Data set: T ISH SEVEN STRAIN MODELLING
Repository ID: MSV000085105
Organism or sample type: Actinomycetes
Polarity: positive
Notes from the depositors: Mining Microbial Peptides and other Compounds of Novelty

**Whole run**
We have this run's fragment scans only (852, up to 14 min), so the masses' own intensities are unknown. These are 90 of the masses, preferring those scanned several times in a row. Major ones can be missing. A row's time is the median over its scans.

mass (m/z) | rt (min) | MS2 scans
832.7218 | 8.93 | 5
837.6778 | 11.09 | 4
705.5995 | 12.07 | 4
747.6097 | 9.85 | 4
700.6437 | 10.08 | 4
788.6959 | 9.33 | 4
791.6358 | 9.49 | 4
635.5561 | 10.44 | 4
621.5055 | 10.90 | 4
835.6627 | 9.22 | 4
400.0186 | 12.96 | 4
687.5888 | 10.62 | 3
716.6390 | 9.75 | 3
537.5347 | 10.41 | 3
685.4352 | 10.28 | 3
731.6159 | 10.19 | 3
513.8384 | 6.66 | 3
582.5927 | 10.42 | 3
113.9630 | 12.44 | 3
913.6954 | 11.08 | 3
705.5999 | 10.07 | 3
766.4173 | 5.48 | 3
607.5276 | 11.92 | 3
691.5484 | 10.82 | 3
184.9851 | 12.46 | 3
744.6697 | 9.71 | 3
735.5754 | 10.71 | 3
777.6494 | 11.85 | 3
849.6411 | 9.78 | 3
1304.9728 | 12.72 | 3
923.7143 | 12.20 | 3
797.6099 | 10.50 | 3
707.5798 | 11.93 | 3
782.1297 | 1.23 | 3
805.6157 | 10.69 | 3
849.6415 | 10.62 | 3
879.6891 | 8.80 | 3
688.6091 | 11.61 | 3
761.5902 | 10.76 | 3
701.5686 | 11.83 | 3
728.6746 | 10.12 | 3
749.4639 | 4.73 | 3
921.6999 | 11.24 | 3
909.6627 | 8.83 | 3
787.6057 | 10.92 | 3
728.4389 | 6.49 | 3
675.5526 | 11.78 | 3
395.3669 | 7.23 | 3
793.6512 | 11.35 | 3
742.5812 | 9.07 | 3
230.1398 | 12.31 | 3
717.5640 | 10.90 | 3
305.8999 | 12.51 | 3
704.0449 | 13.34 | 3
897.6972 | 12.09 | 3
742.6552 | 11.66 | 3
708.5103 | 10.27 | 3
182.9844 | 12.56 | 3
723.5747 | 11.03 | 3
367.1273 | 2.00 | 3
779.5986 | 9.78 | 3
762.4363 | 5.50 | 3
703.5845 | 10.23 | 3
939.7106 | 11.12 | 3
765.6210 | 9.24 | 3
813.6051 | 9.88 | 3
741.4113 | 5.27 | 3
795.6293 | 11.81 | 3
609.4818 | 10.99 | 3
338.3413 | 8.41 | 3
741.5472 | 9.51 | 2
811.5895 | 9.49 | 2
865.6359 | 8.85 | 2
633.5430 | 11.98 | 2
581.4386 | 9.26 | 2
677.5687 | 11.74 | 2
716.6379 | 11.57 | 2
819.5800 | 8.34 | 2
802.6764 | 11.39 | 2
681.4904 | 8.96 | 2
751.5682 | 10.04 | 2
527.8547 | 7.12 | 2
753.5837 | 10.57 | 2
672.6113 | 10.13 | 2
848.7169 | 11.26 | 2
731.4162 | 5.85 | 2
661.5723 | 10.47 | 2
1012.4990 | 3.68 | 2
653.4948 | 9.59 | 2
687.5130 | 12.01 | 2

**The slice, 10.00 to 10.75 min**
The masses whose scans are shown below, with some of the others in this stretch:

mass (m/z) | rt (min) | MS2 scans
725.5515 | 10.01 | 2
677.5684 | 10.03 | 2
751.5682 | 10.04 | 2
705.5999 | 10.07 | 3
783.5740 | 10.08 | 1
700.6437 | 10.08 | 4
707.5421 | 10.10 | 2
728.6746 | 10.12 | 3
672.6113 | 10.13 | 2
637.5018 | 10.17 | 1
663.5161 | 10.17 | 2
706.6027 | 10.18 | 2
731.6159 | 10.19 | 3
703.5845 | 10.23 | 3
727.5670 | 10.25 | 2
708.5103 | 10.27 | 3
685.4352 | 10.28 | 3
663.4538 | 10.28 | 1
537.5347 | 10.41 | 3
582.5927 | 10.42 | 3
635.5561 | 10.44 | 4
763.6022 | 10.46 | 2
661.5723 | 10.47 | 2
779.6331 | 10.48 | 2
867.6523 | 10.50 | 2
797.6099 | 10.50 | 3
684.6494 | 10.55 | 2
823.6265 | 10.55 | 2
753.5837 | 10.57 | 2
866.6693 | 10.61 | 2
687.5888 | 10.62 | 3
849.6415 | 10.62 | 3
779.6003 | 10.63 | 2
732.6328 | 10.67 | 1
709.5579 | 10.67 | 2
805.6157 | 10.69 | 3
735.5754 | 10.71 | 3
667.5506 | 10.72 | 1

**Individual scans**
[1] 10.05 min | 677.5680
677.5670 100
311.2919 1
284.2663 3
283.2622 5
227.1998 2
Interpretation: Likely formula C40H78O6 ([M+Na]+, ion C40H78NaO6+). Another ion of the same compound would help confirm this. Confidence 0.91.
Fragment ions:
- 677.5670 C40H78NaO6+ precursor
- 311.2919 C20H39O2+
- 283.2622 C18H35O2+
- 227.1998 C14H27O2+

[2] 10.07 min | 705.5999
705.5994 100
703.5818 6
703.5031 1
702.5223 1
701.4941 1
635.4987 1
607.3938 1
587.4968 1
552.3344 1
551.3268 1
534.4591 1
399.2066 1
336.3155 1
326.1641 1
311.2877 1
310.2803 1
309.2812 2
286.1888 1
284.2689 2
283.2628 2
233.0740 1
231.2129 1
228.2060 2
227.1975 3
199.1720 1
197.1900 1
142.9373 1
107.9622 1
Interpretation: Tentative composition C42H82NaO6+. Another ion of the same compound would help confirm this.

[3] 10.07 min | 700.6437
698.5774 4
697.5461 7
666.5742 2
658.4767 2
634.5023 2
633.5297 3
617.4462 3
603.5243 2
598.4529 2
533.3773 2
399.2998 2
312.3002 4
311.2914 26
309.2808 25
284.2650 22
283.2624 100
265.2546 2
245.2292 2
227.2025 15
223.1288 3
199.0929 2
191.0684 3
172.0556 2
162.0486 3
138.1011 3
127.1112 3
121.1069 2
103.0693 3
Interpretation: Tentative composition C42H86NO6+. Confidence 0.86.
Fragment ions:
- 311.2914 C20H39O2+
- 283.2624 C18H35O2+

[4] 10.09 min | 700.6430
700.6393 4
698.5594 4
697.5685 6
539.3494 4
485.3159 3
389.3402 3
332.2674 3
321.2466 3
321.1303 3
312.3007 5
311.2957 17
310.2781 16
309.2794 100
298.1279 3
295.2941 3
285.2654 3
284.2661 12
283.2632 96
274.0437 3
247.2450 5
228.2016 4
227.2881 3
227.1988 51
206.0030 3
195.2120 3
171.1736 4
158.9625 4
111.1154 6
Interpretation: Tentative composition C42H86NO6+. A better scan would help confirm this. Confidence 0.84.
Fragment ions:
- 700.6393 C42H86NO6+ precursor
- 311.2957 C20H39O2+
- 309.2794 C20H37O2+
- 283.2632 C18H35O2+
- 227.1988 C14H27O2+
- 171.1736 C11H23O+
- 111.1154 C8H15+

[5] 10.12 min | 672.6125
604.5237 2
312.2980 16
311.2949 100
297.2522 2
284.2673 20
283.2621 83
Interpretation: Likely formula C40H78O6 ([M+NH4]+, ion C40H82NO6+). Confidence 0.96.
Fragment ions:
- 311.2949 C20H39O2+
- 283.2621 C18H35O2+
Possible structures for C40H78O6 [M+NH4]+ (probability):
- 2-[2-(2-hexadecanoyloxyethoxy)ethoxy]ethyl octadecanoate, CCCCCCCCCCCCCCCCCC(=O)OCCOCCOCCOC(=O)CCCCCCCCCCCCCCC 0.45
- CC(C)CCCCCCCCCCCCCCC(=O)OCCOCCOCCOC(=O)CCCCCCCCCCCCC(C)C (in silico) 0.04
- none of these 0.51

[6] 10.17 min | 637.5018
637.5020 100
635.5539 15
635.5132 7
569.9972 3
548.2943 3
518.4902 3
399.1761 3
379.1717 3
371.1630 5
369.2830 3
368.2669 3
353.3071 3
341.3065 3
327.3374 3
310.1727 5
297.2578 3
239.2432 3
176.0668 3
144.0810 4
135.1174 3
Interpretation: Small ions: 144.0810 C10H10N+, 135.1174 C10H15+.

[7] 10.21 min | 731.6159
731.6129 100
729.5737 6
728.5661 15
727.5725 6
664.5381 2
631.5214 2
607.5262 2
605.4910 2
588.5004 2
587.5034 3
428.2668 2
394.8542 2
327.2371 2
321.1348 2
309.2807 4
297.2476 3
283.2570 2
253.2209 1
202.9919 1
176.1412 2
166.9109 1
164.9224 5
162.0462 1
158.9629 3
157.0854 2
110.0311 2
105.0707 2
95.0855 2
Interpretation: Small ions: 105.0707 C8H9+, 95.0855 C7H11+.

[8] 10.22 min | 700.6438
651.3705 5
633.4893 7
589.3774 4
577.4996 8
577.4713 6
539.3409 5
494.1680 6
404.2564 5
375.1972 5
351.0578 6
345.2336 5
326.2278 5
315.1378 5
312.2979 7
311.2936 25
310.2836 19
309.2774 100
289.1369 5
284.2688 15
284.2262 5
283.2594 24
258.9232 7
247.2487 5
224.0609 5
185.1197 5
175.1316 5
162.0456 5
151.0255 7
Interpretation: Tentative composition C42H86NO6+. Confidence 0.57.
Fragment ions:
- 311.2936 C20H39O2+
- 309.2774 C20H37O2+
- 175.1316 C9H19O3+

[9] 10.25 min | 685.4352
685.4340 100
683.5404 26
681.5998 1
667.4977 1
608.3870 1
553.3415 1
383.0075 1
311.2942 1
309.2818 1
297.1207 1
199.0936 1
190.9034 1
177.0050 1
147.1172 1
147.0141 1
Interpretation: Composition C42H63NaO4P+; not identified further. Another ion of the same compound would help confirm this.

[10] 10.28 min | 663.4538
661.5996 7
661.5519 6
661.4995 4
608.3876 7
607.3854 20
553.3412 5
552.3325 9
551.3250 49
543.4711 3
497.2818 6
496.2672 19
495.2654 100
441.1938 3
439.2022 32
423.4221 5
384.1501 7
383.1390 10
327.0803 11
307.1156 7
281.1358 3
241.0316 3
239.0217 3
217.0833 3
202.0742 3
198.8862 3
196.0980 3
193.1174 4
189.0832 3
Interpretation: C42H63O4P, [M+H]+: Tris(2,4-di-tert-butylphenyl)phosphate or an isomer (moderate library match). CC(C)(C)c1ccc(OP(=O)(Oc2ccc(C(C)(C)C)cc2C(C)(C)C)Oc2ccc(C(C)(C)C)cc2C(C)(C)C)c(C(C)(C)C)c1.
Fragment ions:
- 551.3250 C34H48O4P+
- 495.2654 C30H40O4P+
- 439.2022 C26H32O4P+
- 383.1390 C22H24O4P+

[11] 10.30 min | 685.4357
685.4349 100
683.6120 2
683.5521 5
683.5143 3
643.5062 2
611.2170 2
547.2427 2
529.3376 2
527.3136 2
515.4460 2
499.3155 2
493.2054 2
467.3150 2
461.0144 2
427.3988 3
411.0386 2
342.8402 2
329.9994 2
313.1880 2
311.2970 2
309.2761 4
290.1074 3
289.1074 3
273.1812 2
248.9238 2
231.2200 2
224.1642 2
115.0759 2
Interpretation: Comes out with scan 10, and the two masses fit one molecule, C42H63O4P, as [M+H]+ there and [M+Na]+ here. That would make the ion C42H63NaO4P+.

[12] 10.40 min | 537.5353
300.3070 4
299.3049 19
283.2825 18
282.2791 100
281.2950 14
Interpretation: [M+H]+ of C34H68N2O2; a weak lead is N-[2-(hexadecanoylamino)ethyl]hexadecanamide, CCCCCCCCCCCCCCCC(=O)NCCNC(=O)CCCCCCCCCCCCCCC or something close to it. Confidence 0.68.
Fragment ions:
- 299.3049 C18H39N2O+
- 282.2791 C18H36NO+
- 281.2950 C18H37N2+

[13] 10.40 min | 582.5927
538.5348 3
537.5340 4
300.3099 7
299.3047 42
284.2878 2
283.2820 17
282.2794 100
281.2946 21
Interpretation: Likely N-[2-(hexadecanoylamino)ethyl]octadecanamide, CCCCCCCCCCCCCCCCCC(=O)NCCNC(=O)CCCCCCCCCCCCCCC or a close isomer (C36H72N2O2, [M+NH4]+). Confidence 0.71.
Fragment ions:
- 537.5340 C34H69N2O2+
- 299.3047 C18H39N2O+
- 282.2794 C18H36NO+
- 281.2946 C18H37N2+

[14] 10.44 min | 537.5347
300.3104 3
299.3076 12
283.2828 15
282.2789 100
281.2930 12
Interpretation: [M+H]+ of C34H68N2O2; a weak lead is N-[2-(hexadecanoylamino)ethyl]hexadecanamide, CCCCCCCCCCCCCCCC(=O)NCCNC(=O)CCCCCCCCCCCCCCC or something close to it. Confidence 0.68. Likely class: Fatty Acyls.
Fragment ions:
- 282.2789 C18H36NO+
- 281.2930 C18H37N2+

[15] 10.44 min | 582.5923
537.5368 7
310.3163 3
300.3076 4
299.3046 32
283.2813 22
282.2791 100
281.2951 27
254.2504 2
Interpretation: Likely N-[2-(hexadecanoylamino)ethyl]octadecanamide, CCCCCCCCCCCCCCCCCC(=O)NCCNC(=O)CCCCCCCCCCCCCCC or a close isomer (C36H72N2O2, [M+NH4]+). Confidence 0.71.
Fragment ions:
- 537.5368 C34H69N2O2+
- 299.3046 C18H39N2O+
- 282.2791 C18H36NO+
- 281.2951 C18H37N2+

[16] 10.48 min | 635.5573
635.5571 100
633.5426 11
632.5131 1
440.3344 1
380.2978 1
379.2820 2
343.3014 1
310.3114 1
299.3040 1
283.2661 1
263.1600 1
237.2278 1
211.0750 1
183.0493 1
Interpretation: Candidate ion formulas, none certain: C35H75N2O7+ 0.16.

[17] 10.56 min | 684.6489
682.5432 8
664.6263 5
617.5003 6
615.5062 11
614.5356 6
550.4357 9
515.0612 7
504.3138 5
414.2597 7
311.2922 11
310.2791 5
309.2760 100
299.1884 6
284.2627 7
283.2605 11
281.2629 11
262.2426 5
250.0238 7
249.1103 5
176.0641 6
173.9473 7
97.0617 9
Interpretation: Tentative composition C42H86NO5+. Confidence 0.70.
Fragment ions:
- 311.2922 C20H39O2+
- 309.2760 C20H37O2+
- 283.2605 C18H35O2+

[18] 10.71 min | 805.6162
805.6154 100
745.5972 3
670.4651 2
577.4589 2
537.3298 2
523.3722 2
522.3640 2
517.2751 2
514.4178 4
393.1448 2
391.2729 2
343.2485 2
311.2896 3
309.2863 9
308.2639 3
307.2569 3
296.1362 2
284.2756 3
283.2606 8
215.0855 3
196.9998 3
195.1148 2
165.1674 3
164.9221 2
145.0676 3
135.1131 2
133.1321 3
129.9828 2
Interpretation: Neutral losses: C2H4O2 to 745.5972. Small ions: 133.1321 C6H17N2O+.

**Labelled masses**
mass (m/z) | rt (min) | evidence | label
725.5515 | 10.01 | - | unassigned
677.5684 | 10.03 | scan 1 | probably C40H78O6 [M+Na]+
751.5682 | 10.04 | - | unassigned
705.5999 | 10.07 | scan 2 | tentatively C42H82NaO6+
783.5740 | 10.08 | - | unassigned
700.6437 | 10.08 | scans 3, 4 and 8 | tentatively C42H86NO6+
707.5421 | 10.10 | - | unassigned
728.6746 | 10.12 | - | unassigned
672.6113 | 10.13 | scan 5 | probably C40H78O6 [M+NH4]+
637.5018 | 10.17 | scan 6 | unassigned
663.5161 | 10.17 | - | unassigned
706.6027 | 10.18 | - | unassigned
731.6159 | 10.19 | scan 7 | unassigned
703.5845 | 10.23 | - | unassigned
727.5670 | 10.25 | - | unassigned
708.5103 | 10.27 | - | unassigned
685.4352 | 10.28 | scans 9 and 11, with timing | probably [M+Na]+ of the molecule that gives 663.4538 (tentatively Tris(2,4-di-tert-butylphenyl)phosphate or an isomer), usually a lab contaminant
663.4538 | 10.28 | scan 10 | tentatively Tris(2,4-di-tert-butylphenyl)phosphate or an isomer, C42H63O4P [M+H]+, usually a lab contaminant
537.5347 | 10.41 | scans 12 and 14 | tentatively N-[2-(hexadecanoylamino)ethyl]hexadecanamide or an isomer, C34H68N2O2 [M+H]+, usually a lab contaminant
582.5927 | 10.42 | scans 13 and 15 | likely N-[2-(hexadecanoylamino)ethyl]octadecanamide or an isomer, C36H72N2O2 [M+NH4]+, usually a lab contaminant
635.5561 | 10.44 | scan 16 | unassigned
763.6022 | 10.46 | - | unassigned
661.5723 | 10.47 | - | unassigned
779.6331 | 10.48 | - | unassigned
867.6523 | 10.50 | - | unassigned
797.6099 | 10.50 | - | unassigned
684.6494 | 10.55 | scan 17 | tentatively C42H86NO5+
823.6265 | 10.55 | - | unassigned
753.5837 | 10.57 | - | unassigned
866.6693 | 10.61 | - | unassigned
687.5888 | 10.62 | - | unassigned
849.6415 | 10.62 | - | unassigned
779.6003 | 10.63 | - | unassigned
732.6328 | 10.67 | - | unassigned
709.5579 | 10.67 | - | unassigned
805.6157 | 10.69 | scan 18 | unassigned
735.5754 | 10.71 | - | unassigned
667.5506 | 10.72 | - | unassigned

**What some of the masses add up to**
- At 10.28 min, 2 masses probably come from one molecule, tentatively Tris(2,4-di-tert-butylphenyl)phosphate or an isomer (C42H63O4P), usually a lab contaminant: 663.4538 [M+H]+ and 685.4352 [M+Na]+.